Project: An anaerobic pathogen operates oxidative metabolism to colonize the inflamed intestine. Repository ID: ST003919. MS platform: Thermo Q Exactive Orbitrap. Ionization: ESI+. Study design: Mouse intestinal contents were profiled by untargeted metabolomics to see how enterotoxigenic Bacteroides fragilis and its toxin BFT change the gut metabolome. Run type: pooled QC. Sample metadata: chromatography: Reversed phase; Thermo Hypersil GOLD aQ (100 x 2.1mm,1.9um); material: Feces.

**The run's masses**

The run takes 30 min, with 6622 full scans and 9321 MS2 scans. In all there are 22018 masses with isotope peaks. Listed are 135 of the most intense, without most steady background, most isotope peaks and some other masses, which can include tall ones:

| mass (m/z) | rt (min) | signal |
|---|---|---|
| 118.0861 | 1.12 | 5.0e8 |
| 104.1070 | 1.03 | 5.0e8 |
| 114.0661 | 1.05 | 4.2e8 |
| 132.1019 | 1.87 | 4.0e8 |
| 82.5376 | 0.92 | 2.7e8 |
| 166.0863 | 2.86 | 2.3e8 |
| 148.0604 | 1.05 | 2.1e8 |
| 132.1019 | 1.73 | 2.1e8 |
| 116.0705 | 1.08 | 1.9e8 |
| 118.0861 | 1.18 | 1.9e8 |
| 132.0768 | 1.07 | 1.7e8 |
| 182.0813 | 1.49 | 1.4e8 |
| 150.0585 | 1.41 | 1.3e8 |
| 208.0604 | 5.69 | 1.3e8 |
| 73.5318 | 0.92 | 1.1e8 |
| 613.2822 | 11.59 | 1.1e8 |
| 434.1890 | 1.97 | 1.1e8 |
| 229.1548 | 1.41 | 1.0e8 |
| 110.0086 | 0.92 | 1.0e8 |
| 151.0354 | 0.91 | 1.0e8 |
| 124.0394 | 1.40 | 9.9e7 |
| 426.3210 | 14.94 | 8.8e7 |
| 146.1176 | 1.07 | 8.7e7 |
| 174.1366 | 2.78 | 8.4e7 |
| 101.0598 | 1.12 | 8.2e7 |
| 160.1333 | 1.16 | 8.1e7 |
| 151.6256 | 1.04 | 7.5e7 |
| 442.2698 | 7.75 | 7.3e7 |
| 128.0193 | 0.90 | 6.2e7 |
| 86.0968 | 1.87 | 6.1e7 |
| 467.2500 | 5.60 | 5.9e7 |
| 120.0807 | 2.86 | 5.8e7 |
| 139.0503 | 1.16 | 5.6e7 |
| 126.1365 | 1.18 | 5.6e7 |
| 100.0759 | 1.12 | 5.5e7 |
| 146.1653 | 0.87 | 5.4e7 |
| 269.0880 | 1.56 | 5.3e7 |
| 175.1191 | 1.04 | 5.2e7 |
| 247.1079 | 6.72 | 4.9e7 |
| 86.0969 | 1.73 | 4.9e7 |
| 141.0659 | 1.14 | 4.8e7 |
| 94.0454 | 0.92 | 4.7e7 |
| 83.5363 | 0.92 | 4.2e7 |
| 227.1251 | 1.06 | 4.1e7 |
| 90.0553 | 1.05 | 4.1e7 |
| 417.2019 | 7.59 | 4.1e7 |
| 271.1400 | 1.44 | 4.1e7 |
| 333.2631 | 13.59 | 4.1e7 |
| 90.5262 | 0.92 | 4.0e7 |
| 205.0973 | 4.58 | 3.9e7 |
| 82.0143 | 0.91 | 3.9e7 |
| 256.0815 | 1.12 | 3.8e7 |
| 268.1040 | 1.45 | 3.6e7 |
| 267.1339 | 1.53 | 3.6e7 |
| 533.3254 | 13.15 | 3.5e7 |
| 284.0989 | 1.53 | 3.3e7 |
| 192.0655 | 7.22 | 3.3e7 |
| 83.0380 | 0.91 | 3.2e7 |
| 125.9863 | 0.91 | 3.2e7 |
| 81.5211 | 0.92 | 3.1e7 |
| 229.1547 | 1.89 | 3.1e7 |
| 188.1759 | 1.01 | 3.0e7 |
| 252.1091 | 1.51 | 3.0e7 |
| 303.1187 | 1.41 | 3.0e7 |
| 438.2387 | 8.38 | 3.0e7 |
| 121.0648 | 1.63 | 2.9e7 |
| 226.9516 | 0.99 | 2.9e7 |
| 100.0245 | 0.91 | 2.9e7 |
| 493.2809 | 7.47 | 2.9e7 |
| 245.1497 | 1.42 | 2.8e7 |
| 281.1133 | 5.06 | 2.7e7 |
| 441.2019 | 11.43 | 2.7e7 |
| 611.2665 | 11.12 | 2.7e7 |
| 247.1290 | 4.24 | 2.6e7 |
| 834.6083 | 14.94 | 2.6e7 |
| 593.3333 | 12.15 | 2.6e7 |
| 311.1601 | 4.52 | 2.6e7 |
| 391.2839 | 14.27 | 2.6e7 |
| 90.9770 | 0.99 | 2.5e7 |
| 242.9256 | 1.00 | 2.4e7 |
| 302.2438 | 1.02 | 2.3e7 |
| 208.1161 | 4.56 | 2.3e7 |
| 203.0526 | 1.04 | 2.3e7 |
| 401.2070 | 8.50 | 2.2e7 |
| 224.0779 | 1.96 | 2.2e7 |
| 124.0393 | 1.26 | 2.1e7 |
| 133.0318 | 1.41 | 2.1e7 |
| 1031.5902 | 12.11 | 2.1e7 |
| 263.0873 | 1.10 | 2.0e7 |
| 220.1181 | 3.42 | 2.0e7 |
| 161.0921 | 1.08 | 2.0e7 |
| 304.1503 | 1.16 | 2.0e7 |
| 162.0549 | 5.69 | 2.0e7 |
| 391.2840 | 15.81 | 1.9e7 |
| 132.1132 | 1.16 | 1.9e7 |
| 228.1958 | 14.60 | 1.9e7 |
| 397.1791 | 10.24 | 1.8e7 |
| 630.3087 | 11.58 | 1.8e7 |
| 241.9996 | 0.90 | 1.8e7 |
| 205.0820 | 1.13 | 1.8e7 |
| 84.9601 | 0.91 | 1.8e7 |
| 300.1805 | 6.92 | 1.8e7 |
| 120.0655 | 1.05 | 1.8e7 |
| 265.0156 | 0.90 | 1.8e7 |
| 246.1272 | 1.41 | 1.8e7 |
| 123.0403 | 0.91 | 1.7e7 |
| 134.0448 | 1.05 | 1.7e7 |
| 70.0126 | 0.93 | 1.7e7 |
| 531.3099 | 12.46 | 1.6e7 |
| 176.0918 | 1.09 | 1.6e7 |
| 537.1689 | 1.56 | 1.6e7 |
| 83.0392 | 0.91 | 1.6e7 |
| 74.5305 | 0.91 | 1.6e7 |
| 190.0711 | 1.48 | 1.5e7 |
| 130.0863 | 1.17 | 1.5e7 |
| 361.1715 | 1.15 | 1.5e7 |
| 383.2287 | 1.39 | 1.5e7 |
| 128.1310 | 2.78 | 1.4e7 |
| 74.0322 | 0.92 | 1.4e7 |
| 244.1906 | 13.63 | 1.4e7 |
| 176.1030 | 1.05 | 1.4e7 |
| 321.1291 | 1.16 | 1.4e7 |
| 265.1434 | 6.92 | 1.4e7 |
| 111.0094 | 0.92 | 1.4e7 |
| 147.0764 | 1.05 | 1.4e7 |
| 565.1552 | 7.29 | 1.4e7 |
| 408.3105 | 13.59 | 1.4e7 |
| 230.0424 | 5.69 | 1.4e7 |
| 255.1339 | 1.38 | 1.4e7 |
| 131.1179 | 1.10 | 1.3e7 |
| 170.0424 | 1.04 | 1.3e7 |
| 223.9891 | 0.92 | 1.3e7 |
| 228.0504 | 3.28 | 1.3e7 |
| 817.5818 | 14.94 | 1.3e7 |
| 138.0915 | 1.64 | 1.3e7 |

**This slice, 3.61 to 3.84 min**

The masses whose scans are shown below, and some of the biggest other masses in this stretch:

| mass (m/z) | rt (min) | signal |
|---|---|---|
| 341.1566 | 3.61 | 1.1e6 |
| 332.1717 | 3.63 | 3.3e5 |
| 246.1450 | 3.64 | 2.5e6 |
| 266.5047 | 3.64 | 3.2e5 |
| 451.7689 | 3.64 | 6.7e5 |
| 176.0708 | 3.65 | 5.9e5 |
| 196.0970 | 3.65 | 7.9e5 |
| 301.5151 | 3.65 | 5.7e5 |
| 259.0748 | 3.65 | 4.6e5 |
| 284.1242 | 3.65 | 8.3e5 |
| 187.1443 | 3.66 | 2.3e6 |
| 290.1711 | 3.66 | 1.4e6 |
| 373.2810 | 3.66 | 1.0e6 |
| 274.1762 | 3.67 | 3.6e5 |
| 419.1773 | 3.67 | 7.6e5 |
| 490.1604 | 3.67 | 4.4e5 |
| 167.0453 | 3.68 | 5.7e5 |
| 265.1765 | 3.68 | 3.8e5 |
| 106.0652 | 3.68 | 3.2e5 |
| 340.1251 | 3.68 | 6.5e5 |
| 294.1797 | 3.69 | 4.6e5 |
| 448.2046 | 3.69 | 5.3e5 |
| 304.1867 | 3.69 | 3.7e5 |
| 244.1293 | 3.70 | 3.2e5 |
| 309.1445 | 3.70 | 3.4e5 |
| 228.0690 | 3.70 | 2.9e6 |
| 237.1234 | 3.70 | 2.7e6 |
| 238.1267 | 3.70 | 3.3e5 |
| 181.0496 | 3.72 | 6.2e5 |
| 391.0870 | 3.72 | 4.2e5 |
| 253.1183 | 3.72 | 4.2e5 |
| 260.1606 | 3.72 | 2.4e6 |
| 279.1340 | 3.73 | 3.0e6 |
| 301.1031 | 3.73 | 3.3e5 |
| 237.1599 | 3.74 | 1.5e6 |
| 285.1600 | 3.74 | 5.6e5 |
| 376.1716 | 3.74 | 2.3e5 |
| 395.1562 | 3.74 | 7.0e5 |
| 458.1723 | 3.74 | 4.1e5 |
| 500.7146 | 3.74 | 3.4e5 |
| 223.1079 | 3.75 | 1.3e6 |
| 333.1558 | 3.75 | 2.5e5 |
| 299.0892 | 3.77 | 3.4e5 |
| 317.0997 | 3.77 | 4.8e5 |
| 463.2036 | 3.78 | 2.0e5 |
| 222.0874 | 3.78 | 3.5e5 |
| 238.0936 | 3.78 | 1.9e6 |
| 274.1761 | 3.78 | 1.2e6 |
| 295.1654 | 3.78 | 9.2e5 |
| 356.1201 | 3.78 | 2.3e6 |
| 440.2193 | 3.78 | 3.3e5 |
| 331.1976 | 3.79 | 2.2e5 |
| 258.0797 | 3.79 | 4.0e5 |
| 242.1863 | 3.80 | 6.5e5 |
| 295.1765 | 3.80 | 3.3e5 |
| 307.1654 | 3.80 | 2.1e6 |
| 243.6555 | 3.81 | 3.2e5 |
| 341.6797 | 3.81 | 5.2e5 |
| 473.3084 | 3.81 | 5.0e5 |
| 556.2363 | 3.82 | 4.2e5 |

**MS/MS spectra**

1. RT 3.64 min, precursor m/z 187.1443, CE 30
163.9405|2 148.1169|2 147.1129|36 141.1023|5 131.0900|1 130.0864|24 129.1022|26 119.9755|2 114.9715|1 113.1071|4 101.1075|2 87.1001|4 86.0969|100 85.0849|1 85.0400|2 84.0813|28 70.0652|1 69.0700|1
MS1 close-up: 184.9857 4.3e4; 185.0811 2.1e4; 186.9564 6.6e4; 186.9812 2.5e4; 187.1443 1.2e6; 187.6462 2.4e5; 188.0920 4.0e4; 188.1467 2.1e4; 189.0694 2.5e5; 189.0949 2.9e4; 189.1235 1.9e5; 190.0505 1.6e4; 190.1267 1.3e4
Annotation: Ion C9H19N2O2+, likely [M+H]+ of C9H18N2O2; structure open.
Peak assignments: 84.0813: C5H10N+; 86.0969: C5H12N+; 113.1071: C6H13N2+; 129.1022: C6H13N2O+; 130.0864: C6H12NO2+; 141.1023: C7H13N2O+; 147.1129: C6H15N2O2+

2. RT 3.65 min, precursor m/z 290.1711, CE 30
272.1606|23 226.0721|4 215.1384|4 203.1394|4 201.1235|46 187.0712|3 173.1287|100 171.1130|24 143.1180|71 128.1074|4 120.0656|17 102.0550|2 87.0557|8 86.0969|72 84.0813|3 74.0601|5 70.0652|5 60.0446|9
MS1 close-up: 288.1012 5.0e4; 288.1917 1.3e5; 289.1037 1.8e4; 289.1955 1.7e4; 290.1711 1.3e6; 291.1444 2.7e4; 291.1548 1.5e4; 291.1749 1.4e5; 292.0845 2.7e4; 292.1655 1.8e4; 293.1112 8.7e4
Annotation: Ion C12H24N3O5+, likely [M+H]+ of C12H23N3O5; structure open. Class: Carboxylic acids and derivatives.
Chance of each structure for C12H23N3O5 [M+H]+: Leu-Ser-Ala, CC(C)CC(N)C(=O)NC(CO)C(=O)NC(C)C(=O)O 0.08; Ser-Leu-Ala, CC(C)CC(NC(=O)C(N)CO)C(=O)NC(C)C(=O)O 0.07; Gly-Leu-Thr, CC(C)CC(NC(=O)CN)C(=O)NC(C(=O)O)C(C)O 0.06; something else 0.79
Peak assignments: 60.0446: C2H6NO+; 70.0652: C4H8N+; 74.0601: C3H8NO+; 86.0969: C5H12N+; 87.0557: C3H7N2O+; 120.0656: C4H10NO3+; 143.1180: C7H15N2O+; 171.1130: C8H15N2O2+; 173.1287: C8H17N2O2+; 201.1235: C9H17N2O3+; 272.1606: C12H22N3O4+

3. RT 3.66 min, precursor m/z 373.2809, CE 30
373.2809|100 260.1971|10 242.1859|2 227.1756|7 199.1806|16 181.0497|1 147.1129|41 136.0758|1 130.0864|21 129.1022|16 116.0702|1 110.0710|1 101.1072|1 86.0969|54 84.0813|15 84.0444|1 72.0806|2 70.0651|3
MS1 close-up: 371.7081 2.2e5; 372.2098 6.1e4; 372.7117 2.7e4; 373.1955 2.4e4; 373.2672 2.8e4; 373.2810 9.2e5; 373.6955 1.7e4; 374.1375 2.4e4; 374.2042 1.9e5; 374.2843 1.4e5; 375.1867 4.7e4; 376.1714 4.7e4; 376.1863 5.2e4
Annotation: Elutes with scan 1, and the two masses fit one molecule, C9H18N2O2, as [M+H]+ there and [2M+H]+ here. Without that clue: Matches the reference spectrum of isoleucylisoleucyllysine. Formula C18H36N4O4, ion [M+H]+, structure CCC(C)C(N)C(=O)NC(C(=O)NC(CCCCN)C(=O)O)C(C)CC. Stereochemistry is not determined. (Organic Polymers > Polypeptides).
Peak assignments: 70.0651: C4H8N+; 72.0806: C4H10N+; 84.0444: C4H6NO+; 84.0813: C5H10N+; 86.0969: C5H12N+; 101.1072: C5H13N2+; 110.0710: C5H8N3+; 116.0702: C5H10NO2+; 129.1022: C6H13N2O+; 130.0864: C6H12NO2+; 136.0758: C8H10NO+; 147.1129: C6H15N2O2+; 199.1806: C11H23N2O+; 227.1756: C12H23N2O2+; 242.1859: C12H24N3O2+; 260.1971: C12H26N3O3+; 373.2809: C18H37N4O4+ precursor

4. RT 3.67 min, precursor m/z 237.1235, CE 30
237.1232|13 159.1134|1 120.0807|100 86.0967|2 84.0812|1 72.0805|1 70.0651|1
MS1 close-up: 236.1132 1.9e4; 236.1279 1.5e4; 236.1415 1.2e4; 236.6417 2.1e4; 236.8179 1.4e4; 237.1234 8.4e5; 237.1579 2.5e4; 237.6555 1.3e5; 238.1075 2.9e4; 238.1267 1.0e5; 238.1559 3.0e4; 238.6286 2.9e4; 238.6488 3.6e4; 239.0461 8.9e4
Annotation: Ion C12H17N2O3+, likely [M+H]+ of C12H16N2O3; structure open. Class: Carboxylic acids and derivatives.
Peak assignments: 120.0807: C8H10N+; 237.1232: C12H17N2O3+ precursor

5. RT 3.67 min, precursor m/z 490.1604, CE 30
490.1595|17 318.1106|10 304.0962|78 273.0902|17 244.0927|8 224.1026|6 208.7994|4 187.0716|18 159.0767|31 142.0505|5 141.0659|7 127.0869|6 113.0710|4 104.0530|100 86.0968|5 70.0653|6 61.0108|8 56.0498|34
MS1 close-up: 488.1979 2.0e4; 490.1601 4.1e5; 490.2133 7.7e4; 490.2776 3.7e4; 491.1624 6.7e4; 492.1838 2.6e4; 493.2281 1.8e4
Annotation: Low-mass fragments fit 159.0767 C6H11N2O3+, 141.0659 C6H9N2O2+, 127.0869 C6H11N2O+, 70.0653 C4H8N+, 56.0498 C3H6N+.

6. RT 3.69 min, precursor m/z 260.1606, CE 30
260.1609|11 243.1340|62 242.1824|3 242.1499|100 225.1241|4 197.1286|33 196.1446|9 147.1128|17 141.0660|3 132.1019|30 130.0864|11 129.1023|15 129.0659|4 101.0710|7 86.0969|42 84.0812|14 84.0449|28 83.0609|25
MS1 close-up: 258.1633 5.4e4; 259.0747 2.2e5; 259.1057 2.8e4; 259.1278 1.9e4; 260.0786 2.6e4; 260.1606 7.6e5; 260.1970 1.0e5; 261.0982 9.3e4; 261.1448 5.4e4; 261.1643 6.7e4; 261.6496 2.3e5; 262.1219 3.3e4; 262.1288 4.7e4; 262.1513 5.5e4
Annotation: Ion C11H22N3O4+, likely [M+H]+ of C11H21N3O4; structure open. Class: Carboxylic acids and derivatives.
Chance of each structure for C11H21N3O4 [M+H]+: Gln-Ile, CCC(C)C(NC(=O)C(N)CCC(N)=O)C(=O)O 0.10; Gln-Leu, CC(C)CC(NC(=O)C(N)CCC(N)=O)C(=O)O 0.06; something else 0.84
Peak assignments: 83.0609: C4H7N2+; 84.0449: C4H6NO+; 84.0812: C5H10N+; 86.0969: C5H12N+; 101.0710: C4H9N2O+; 129.0659: C5H9N2O2+; 129.1023: C6H13N2O+; 130.0864: C6H12NO2+; 132.1019: C6H14NO2+; 147.1128: C6H15N2O2+; 196.1446: C10H18N3O+; 197.1286: C10H17N2O2+; 225.1241: C11H17N2O3+; 242.1499: C11H20N3O3+; 243.1340: C11H19N2O4+; 260.1609: C11H22N3O4+ precursor

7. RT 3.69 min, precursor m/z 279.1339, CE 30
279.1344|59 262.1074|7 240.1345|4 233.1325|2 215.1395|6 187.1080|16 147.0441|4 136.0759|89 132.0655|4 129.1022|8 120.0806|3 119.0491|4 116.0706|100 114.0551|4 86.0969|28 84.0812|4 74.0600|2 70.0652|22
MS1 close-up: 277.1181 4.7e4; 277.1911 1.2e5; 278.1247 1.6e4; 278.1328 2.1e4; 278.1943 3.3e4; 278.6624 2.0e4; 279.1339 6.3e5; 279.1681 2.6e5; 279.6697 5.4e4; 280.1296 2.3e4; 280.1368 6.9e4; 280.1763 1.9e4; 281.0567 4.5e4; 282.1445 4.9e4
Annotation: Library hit: tyrosyl-proline; C14H18N2O4; [M+H]+; O=C(C(N)Cc1ccc(O)cc1)N1CCCC1C(=O)O. Belongs to Organic acids and derivatives > Carboxylic acids and derivatives.
Peak assignments: 70.0652: C4H8N+ pyrrolinium (proline/pyrrolidine immonium); 84.0812: C5H10N+; 86.0969: C5H12N+; 114.0551: C5H8NO2+ (*N1CCCC1C(=O)O); 116.0706: C5H10NO2+ (*N1CCCC1C(=O)O); 119.0491: C8H7O+; 120.0806: C8H10N+ phenylalanine immonium; 136.0759: C8H10NO+ tyrosine immonium; 147.0441: C9H7O2+; 262.1074: C14H16NO4+; 279.1344: C14H19N2O4+ precursor

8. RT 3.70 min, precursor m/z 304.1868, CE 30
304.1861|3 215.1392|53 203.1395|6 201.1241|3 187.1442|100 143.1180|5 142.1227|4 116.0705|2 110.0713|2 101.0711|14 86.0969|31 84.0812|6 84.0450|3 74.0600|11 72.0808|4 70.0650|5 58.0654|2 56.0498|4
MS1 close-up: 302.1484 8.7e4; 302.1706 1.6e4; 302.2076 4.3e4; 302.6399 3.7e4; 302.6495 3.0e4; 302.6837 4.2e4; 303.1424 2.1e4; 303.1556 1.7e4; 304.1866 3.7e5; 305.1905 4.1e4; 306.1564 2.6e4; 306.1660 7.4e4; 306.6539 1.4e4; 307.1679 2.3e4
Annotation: Ion C13H26N3O5+, likely [M+H]+ of C13H25N3O5; structure open. Class: Polypeptides.
Chance of each structure for C13H25N3O5 [M+H]+: Thr-Leu-Ala, CC(C)CC(NC(=O)C(N)C(C)O)C(=O)NC(C)C(=O)O 0.29; Thr-Ile-Ala, CCC(C)C(NC(=O)C(N)C(C)O)C(=O)NC(C)C(=O)O 0.12; something else 0.59
Peak assignments: 56.0498: C3H6N+; 70.0650: C4H8N+; 74.0600: C3H8NO+; 84.0812: C5H10N+; 86.0969: C5H12N+; 101.0711: C4H9N2O+; 142.1227: C8H16NO+; 143.1180: C7H15N2O+; 187.1442: C9H19N2O2+; 203.1395: C9H19N2O3+; 215.1392: C10H19N2O3+; 304.1861: C13H26N3O5+ precursor

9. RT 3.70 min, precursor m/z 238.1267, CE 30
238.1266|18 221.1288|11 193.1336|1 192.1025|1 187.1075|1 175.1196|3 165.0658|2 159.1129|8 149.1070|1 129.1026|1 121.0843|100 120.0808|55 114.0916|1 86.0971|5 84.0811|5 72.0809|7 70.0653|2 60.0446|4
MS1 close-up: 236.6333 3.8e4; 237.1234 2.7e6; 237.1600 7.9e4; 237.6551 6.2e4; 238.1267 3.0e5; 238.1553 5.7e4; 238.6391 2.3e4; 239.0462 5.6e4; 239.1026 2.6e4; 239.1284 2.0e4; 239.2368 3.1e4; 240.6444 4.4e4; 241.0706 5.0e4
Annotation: The ion is C12H17N2O3+. What was isolated is the M+1 isotope of that ion.

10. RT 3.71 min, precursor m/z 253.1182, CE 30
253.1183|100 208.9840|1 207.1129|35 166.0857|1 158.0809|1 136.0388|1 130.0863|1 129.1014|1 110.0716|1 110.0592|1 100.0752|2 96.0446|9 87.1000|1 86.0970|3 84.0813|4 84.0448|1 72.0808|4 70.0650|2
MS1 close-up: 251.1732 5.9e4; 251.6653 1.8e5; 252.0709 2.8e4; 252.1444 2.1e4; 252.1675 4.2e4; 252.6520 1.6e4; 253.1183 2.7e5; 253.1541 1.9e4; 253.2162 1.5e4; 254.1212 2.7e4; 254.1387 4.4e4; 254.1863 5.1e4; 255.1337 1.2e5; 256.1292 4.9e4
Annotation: The ion is C12H17N2O4+. Class: Carboxylic acids and derivatives.
Chance of each structure for C12H16N2O4 [M+H]+: 3-methyl-2-[(2-pyridin-3-yloxyacetyl)amino]butanoic acid, CC(C)C(NC(=O)COc1cccnc1)C(=O)O 0.17; something else 0.83
Peak assignments: 70.0650: C4H8N+; 72.0808: C4H10N+; 84.0813: C5H10N+; 86.0970: C5H12N+; 96.0446: C5H6NO+; 100.0752: C5H10NO+; 207.1129: C11H15N2O2+; 253.1183: C12H17N2O4+ precursor

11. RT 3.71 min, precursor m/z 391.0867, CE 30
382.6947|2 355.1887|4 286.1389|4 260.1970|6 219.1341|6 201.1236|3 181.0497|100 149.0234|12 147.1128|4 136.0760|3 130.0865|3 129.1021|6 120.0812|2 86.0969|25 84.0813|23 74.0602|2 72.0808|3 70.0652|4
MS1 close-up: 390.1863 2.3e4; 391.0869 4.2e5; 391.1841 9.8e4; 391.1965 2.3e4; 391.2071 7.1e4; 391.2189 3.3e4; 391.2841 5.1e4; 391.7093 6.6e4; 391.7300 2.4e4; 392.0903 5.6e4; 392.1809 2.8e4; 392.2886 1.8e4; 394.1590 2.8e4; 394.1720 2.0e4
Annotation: Low-mass fragments fit 129.1021 C6H13N2O+, 86.0969 C5H12N+, 84.0813 C5H10N+.

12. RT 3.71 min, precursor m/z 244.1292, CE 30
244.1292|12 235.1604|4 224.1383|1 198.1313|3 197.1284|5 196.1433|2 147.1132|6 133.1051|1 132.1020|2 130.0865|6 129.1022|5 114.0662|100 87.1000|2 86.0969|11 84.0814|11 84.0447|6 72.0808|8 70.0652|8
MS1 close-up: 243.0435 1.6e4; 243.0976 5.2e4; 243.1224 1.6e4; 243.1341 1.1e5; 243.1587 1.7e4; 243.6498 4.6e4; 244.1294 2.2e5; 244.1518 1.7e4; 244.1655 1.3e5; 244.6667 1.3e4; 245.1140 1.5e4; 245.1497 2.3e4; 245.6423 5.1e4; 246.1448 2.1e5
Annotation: Ion formula probably C10H18N3O4+. This spectrum alone may not be enough to confirm it.
Peak assignments: 70.0652: C4H8N+; 72.0808: C4H10N+; 84.0447: C4H6NO+; 84.0814: C5H10N+; 86.0969: C5H12N+; 114.0662: C4H8N3O+; 129.1022: C6H13N2O+; 130.0865: C6H12NO2+; 147.1132: C6H15N2O2+; 244.1292: C10H18N3O4+ precursor

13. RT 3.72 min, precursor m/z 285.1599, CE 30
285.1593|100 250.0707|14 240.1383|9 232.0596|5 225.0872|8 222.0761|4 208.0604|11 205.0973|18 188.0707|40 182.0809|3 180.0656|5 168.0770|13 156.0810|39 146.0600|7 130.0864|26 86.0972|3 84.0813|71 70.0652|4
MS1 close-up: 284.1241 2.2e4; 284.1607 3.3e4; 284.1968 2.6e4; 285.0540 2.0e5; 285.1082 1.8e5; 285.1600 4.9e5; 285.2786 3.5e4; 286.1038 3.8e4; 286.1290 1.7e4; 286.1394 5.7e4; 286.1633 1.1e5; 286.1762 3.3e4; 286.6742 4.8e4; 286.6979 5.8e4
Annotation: Ion formula probably C17H21N2O2+. This spectrum alone may not be enough to confirm it.
Peak assignments: 70.0652: C4H8N+; 84.0813: C5H10N+; 86.0972: C5H12N+; 130.0864: C6H12NO2+; 146.0600: C9H8NO+; 156.0810: C11H10N+; 188.0707: C11H10NO2+; 205.0973: C11H13N2O2+; 240.1383: C16H18NO+; 285.1593: C17H21N2O2+ precursor

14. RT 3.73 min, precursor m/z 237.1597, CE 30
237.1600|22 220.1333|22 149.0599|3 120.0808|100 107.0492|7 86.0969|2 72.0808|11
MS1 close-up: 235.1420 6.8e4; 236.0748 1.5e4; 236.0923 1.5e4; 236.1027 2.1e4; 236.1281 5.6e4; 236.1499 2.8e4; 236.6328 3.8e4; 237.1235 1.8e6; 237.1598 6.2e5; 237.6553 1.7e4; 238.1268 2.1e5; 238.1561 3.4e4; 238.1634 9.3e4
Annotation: Tentatively N-(4-aminobutyl)-3-(4-hydroxyphenyl)propanimidic acid, NCCCCNC(=O)CCc1ccc(O)cc1 (C13H20N2O2, [M+H]+). The spectrum may be mixed.
Chance of each structure for C13H20N2O2 [M+H]+: N-(4-aminobutyl)-3-(4-hydroxyphenyl)propanimidic acid, NCCCCNC(=O)CCc1ccc(O)cc1 0.63; N-(4-aminobutyl)-3-(2-hydroxyphenyl)propanamide, NCCCCNC(=O)CCc1ccccc1O 0.03; something else 0.34
Peak assignments: 72.0808: C4H10N+; 107.0492: C7H7O+; 120.0808: C8H10N+; 220.1333: C13H18NO2+; 237.1600: C13H21N2O2+ precursor

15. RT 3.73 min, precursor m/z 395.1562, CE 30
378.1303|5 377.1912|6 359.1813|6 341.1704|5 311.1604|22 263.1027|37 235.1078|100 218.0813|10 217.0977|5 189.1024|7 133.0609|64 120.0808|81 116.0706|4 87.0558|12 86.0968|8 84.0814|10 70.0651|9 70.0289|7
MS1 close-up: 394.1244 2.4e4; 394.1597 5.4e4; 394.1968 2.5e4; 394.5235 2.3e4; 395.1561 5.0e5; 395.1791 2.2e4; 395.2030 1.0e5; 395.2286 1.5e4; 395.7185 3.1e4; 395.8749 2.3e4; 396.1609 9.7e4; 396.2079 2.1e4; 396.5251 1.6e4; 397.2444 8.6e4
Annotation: Tentatively Asp-Phe-Asn, NC(=O)CC(NC(=O)C(Cc1ccccc1)NC(=O)C(N)CC(=O)O)C(=O)O or a related isomer (C17H22N4O7, [M+H]+). Class: Polypeptides.
Peak assignments: 70.0289: C3H4NO+; 70.0651: C4H8N+; 84.0814: C5H10N+; 86.0968: C5H12N+; 87.0558: C3H7N2O+; 116.0706: C5H10NO2+; 120.0808: C8H10N+; 133.0609: C4H9N2O3+; 189.1024: C11H13N2O+; 217.0977: C12H13N2O2+; 218.0813: C12H12NO3+; 235.1078: C12H15N2O3+; 263.1027: C13H15N2O4+; 311.1604: C15H23N2O5+; 378.1303: C17H20N3O7+

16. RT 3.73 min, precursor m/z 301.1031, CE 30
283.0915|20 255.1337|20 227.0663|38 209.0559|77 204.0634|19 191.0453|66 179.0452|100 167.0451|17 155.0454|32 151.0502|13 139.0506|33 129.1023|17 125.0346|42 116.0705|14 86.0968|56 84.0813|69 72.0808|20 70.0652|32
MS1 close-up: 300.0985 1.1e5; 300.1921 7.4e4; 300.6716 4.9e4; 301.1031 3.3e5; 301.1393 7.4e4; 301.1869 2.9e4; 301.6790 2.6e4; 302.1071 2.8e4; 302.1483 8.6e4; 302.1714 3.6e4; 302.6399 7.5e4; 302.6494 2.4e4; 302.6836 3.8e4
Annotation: Precursor loses C6H10O4 to 155.0454, C6H10O5 to 139.0506. Formula candidates: C12H17N2O7+, score 0.97. Top candidate: [M+H]+ of C12H16N2O7. If C12H17N2O7+: fragments: 227.0663 C9H11N2O5+, 209.0559 C9H9N2O4+, 191.0453 C9H7N2O3+, 179.0452 C8H7N2O3+, 167.0451 C7H7N2O3+, 155.0454 C6H7N2O3+, 151.0502 C7H7N2O2+, 139.0506 C6H7N2O2+, 129.1023 C6H13N2O+, 125.0346 C5H5N2O2+, 116.0705 C5H10NO2+, 86.0968 C5H12N+, 84.0813 C5H10N+, 72.0808 C4H10N+, 70.0652 C4H8N+.

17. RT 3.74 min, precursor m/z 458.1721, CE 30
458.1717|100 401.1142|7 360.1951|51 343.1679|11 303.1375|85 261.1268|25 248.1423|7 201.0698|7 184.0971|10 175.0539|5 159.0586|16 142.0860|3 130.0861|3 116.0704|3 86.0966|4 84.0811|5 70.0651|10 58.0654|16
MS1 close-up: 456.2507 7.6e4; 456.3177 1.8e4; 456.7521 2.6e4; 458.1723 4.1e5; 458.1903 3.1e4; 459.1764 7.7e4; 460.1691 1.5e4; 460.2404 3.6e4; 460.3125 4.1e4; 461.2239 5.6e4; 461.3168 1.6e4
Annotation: Precursor loses H3PO4 to 360.1951. Low-mass fragments fit 84.0811 C5H10N+, 70.0651 C4H8N+, 58.0654 C3H8N+. Formula candidates: C24H26F2N3O2S+, score 0.43.

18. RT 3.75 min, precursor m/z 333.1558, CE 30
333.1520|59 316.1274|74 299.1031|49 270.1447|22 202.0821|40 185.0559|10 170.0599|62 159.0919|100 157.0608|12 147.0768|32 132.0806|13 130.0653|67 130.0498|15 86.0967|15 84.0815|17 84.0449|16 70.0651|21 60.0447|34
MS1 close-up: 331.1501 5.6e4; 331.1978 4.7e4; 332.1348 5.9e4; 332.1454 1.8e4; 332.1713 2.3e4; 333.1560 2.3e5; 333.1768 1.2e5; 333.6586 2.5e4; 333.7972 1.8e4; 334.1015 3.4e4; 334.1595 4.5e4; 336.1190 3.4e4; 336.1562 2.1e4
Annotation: Low-mass fragments fit 159.0919 C10H11N2+, 157.0608 C6H9N2O3+, 147.0768 C5H11N2O3+, 132.0806 C9H10N+, 130.0653 C9H8N+, 130.0498 C5H8NO3+, 86.0967 C5H12N+, 84.0449 C4H6NO+, 70.0651 C4H8N+, 60.0447 C2H6NO+.

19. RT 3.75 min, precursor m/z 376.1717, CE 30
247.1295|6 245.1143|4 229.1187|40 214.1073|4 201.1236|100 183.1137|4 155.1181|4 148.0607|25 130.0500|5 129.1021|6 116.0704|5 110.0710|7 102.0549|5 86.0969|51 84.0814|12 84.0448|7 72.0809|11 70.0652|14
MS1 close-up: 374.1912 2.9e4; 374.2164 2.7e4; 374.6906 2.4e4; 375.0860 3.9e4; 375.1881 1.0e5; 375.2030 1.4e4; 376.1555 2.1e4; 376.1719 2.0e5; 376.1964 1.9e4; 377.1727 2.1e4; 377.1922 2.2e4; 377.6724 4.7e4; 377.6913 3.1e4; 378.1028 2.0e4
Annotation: Ion C15H26N3O8+, likely [M+H]+ of C15H25N3O8; structure open.
Chance of each structure for C15H25N3O8 [M+H]+: Asp-Ile-Glu, CCC(C)C(NC(=O)C(N)CC(=O)O)C(=O)NC(CCC(=O)O)C(=O)O 0.07; Asp-Leu-Glu, CC(C)CC(NC(=O)C(N)CC(=O)O)C(=O)NC(CCC(=O)O)C(=O)O 0.05; something else 0.88
Peak assignments: 70.0652: C4H8N+; 72.0809: C4H10N+; 84.0448: C4H6NO+; 84.0814: C5H10N+; 86.0969: C5H12N+; 102.0549: C4H8NO2+; 110.0710: C5H8N3+; 116.0704: C5H10NO2+; 129.1021: C6H13N2O+; 130.0500: C5H8NO3+; 148.0607: C5H10NO4+; 155.1181: C8H15N2O+; 201.1236: C9H17N2O3+; 229.1187: C10H17N2O4+; 245.1143: C10H17N2O5+; 247.1295: C10H19N2O5+

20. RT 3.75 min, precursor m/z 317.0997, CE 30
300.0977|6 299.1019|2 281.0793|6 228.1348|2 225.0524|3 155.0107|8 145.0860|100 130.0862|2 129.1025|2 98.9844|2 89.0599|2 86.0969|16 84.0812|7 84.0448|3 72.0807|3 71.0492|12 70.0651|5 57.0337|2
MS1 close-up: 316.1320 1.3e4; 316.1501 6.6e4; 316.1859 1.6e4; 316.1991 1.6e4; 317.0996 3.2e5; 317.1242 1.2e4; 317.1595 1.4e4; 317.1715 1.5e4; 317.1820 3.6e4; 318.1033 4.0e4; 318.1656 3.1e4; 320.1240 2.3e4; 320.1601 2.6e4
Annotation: Low-mass fragments fit 145.0860 C7H13O3+, 86.0969 C5H12N+, 84.0812 C5H10N+, 71.0492 C4H7O+.

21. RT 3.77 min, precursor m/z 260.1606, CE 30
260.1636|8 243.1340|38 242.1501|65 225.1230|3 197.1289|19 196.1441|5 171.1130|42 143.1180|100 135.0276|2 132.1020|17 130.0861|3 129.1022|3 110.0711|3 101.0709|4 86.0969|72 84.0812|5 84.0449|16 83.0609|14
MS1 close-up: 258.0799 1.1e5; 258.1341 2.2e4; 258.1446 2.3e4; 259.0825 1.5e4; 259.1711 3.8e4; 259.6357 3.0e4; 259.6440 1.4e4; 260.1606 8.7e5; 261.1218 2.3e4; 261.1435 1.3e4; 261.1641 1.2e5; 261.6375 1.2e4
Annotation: Ion C11H22N3O4+, likely [M+H]+ of C11H21N3O4; structure open. Class: Carboxylic acids and derivatives.
Chance of each structure for C11H21N3O4 [M+H]+: Gln-Ile, CCC(C)C(NC(=O)C(N)CCC(N)=O)C(=O)O 0.13; Gln-Leu, CC(C)CC(NC(=O)C(N)CCC(N)=O)C(=O)O 0.04; something else 0.83
Peak assignments: 83.0609: C4H7N2+; 84.0449: C4H6NO+; 84.0812: C5H10N+; 86.0969: C5H12N+; 101.0709: C4H9N2O+; 132.1020: C6H14NO2+; 143.1180: C7H15N2O+; 171.1130: C8H15N2O2+; 196.1441: C10H18N3O+; 197.1289: C10H17N2O2+; 242.1501: C11H20N3O3+; 243.1340: C11H19N2O4+; 260.1636: C11H22N3O4+ precursor

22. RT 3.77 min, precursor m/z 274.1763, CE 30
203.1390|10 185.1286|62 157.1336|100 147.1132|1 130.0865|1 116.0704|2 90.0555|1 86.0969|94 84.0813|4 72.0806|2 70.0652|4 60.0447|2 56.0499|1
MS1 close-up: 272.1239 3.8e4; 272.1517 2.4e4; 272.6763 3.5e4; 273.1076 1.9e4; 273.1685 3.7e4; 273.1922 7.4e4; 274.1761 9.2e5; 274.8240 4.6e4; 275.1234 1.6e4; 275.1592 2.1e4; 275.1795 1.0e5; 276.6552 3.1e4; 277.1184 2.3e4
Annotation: Ion C12H24N3O4+, likely [M+H]+ of C12H23N3O4; structure open. Class: Polypeptides.
Chance of each structure for C12H23N3O4 [M+H]+: Ile-Ala-Ala, CCC(C)C(N)C(=O)NC(C)C(=O)NC(C)C(=O)O 0.13; Leu-Ala-Ala, CC(C)CC(N)C(=O)NC(C)C(=O)NC(C)C(=O)O 0.07; Ala-Ile-Ala, CCC(C)C(NC(=O)C(C)N)C(=O)NC(C)C(=O)O 0.05; Ala-Leu-Ala, CC(C)CC(NC(=O)C(C)N)C(=O)NC(C)C(=O)O 0.03; something else 0.72
Peak assignments: 86.0969: C5H12N+; 157.1336: C8H17N2O+; 185.1286: C9H17N2O2+; 203.1390: C9H19N2O3+

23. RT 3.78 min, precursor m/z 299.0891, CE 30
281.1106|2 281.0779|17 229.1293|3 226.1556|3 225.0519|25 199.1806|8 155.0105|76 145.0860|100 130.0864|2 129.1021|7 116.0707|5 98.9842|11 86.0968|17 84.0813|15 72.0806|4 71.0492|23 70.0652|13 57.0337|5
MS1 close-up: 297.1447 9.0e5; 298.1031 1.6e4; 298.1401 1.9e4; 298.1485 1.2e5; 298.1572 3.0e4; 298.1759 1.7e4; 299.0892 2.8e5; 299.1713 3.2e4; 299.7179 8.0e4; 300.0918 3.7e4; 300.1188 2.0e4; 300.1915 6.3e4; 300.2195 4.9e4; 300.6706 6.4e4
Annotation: Precursor loses H2O to 281.0779. Low-mass fragments fit 145.0860 C7H13O3+, 129.1021 C6H13N2O+, 86.0968 C5H12N+, 84.0813 C5H10N+, 71.0492 C4H7O+, 70.0652 C4H8N+, 57.0337 C3H5O+.

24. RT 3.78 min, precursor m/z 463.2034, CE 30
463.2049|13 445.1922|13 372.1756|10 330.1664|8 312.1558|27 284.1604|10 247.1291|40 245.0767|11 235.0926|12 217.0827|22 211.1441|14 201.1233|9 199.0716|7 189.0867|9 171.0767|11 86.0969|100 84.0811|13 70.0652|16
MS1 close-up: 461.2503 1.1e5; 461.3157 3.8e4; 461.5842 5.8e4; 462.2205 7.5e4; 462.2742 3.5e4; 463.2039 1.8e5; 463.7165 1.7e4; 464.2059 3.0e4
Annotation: Ion C18H31N4O10+, likely [M+H]+ of C18H30N4O10; structure open. Class: Polypeptides.
Chance of each structure for C18H30N4O10 [M+H]+: Asp-Leu-Thr-Asp, CC(C)CC(NC(=O)C(N)CC(=O)O)C(=O)NC(C(=O)NC(CC(=O)O)C(=O)O)C(C)O 0.12; CC(C)CC(N)C(=O)NC(CC(=O)O)C(=O)NC(C(=O)NC(CC(=O)O)C(=O)O)C(C)O (in silico) 0.09; something else 0.79
Peak assignments: 70.0652: C4H8N+; 84.0811: C5H10N+; 86.0969: C5H12N+; 171.0767: C7H11N2O3+; 189.0867: C7H13N2O4+; 199.0716: C8H11N2O4+; 201.1233: C9H17N2O3+; 211.1441: C11H19N2O2+; 217.0827: C8H13N2O5+; 235.0926: C8H15N2O6+; 245.0767: C9H13N2O6+; 247.1291: C10H19N2O5+; 284.1604: C13H22N3O4+; 312.1558: C14H22N3O5+; 330.1664: C14H24N3O6+; 372.1756: C16H26N3O7+; 445.1922: C18H29N4O9+; 463.2049: C18H31N4O10+ precursor

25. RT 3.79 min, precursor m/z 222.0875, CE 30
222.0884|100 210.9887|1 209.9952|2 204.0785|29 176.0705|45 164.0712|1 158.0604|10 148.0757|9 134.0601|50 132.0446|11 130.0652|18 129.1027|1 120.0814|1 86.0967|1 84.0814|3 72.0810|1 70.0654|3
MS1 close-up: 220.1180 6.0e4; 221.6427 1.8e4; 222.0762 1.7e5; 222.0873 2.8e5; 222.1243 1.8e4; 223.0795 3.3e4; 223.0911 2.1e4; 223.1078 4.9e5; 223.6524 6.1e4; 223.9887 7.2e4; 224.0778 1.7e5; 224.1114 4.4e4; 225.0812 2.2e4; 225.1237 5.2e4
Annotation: Ion formula probably C10H12N3O3+.
Chance of each structure for C10H11N3O3 [M+H]+: OCc1nnn(-c2ccccc2O)c1CO (in silico) 0.05; 3-(2,3-dihydroxypropyl)-1,2,3-benzotriazin-4-one, O=c1c2ccccc2nnn1CC(O)CO (in silico) 0.05; something else 0.90
Peak assignments: 70.0654: C4H8N+; 130.0652: C9H8N+; 132.0446: C8H6NO+; 134.0601: C8H8NO+; 148.0757: C9H10NO+; 222.0884: C10H12N3O3+ precursor

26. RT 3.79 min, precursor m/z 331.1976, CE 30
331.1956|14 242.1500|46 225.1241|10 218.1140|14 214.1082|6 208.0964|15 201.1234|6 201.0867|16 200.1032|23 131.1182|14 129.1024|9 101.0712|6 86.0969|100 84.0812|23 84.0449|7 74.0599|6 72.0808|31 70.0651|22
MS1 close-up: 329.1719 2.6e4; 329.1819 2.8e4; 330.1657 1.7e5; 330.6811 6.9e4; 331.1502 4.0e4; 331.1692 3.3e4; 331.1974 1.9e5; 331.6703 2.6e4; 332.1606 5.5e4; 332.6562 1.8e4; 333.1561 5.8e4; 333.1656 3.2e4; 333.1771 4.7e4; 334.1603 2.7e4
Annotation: Ion C14H27N4O5+, likely [M+H]+ of C14H26N4O5; structure open.
Peak assignments: 70.0651: C4H8N+; 72.0808: C4H10N+; 74.0599: C3H8NO+; 84.0449: C4H6NO+; 84.0812: C5H10N+; 86.0969: C5H12N+; 101.0712: C4H9N2O+; 129.1024: C6H13N2O+; 131.1182: C6H15N2O+; 200.1032: C8H14N3O3+; 201.0867: C8H13N2O4+; 201.1234: C9H17N2O3+; 208.0964: C11H14NO3+; 214.1082: C10H16NO4+; 218.1140: C8H16N3O4+; 225.1241: C11H17N2O3+; 242.1500: C11H20N3O3+; 331.1956: C14H27N4O5+ precursor

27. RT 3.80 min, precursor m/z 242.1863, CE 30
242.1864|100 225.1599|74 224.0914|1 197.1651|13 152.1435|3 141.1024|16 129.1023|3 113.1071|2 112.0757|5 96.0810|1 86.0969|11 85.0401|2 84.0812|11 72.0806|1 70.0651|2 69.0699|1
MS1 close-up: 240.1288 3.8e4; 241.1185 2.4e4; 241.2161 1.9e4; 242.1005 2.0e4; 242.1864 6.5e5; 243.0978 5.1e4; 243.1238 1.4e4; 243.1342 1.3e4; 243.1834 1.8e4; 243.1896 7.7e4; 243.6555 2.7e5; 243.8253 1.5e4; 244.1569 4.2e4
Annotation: Ion C12H24N3O2+, likely [M+H]+ of C12H23N3O2; structure open.
Chance of each structure for C12H23N3O2 [M+H]+: 3-(4-aminobutyl)-6-(2-methylpropyl)piperazine-2,5-dione, CC(C)CC1NC(=O)C(CCCCN)NC1=O 0.40; 3-(4-aminobutyl)-6-[(2S)-butan-2-yl]piperazine-2,5-dione, CCC(C)C1NC(=O)C(CCCCN)NC1=O (in silico) 0.10; something else 0.50
Peak assignments: 84.0812: C5H10N+; 86.0969: C5H12N+; 112.0757: C6H10NO+; 129.1023: C6H13N2O+; 141.1024: C7H13N2O+; 197.1651: C11H21N2O+; 225.1599: C12H21N2O2+; 242.1864: C12H24N3O2+ precursor

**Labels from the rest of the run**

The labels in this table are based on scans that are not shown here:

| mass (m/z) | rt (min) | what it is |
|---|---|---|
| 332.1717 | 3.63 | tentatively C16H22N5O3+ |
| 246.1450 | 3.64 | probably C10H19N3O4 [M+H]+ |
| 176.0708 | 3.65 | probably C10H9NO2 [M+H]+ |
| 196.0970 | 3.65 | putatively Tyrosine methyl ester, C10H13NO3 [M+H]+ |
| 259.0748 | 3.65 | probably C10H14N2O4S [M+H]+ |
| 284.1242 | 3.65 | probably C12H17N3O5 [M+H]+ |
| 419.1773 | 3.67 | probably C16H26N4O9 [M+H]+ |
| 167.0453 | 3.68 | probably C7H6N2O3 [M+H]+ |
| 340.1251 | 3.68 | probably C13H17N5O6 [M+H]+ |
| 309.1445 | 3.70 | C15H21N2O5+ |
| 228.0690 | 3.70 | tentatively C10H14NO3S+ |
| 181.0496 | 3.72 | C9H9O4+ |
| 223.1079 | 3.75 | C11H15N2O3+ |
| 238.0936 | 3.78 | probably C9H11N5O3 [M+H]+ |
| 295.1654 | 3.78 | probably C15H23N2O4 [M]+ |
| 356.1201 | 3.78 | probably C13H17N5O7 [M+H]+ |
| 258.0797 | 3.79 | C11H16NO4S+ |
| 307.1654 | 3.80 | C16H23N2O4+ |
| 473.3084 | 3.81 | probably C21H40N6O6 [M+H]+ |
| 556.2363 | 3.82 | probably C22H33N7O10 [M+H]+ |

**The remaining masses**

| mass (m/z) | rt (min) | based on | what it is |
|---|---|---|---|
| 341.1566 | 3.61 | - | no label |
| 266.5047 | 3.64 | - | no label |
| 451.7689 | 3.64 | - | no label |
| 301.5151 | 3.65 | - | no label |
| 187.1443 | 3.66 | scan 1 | probably C9H18N2O2 [M+H]+ |
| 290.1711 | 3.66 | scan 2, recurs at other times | probably C12H23N3O5 [M+H]+ (perhaps background, or a peak's tail) |
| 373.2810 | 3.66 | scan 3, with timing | putatively isoleucylisoleucyllysine or an isomer, C18H36N4O4 [M+H]+, though it may just be [2M+H]+ of the molecule that gives 187.1443 (C9H18N2O2) |
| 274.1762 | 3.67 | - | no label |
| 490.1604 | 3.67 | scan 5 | no label |
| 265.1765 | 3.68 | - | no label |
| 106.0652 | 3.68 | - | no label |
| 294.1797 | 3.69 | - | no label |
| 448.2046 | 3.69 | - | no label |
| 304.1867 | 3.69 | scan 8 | probably C13H25N3O5 [M+H]+ |
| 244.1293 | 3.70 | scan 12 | tentatively C10H18N3O4+ |
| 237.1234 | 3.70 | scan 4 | probably C12H16N2O3 [M+H]+ |
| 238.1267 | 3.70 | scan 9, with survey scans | probably an isotope peak of 237.1234 |
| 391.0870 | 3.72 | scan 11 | no label |
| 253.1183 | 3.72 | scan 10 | C12H17N2O4+ |
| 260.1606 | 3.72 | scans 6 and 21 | probably C11H21N3O4 [M+H]+ |
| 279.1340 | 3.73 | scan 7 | putatively tyrosyl-proline, C14H18N2O4 [M+H]+ |
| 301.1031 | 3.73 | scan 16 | no label |
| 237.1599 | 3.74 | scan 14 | tentatively N-(4-aminobutyl)-3-(4-hydroxyphenyl)propanimidic acid, C13H20N2O2 [M+H]+ (the spectrum may be mixed) |
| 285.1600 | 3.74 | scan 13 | tentatively C17H21N2O2+ |
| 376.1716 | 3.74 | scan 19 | probably C15H25N3O8 [M+H]+ |
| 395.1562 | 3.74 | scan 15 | tentatively Asp-Phe-Asn or an isomer, C17H22N4O7 [M+H]+ |
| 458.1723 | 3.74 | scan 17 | no label |
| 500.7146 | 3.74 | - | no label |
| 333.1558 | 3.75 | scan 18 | no label |
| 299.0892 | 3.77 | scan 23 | no label |
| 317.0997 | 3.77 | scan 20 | no label |
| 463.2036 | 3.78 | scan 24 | probably C18H30N4O10 [M+H]+ |
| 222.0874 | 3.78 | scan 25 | tentatively C10H12N3O3+ |
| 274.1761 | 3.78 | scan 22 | probably C12H23N3O4 [M+H]+ |
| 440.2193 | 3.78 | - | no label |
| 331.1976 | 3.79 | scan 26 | probably C14H26N4O5 [M+H]+ |
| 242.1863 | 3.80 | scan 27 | probably C12H23N3O2 [M+H]+ |
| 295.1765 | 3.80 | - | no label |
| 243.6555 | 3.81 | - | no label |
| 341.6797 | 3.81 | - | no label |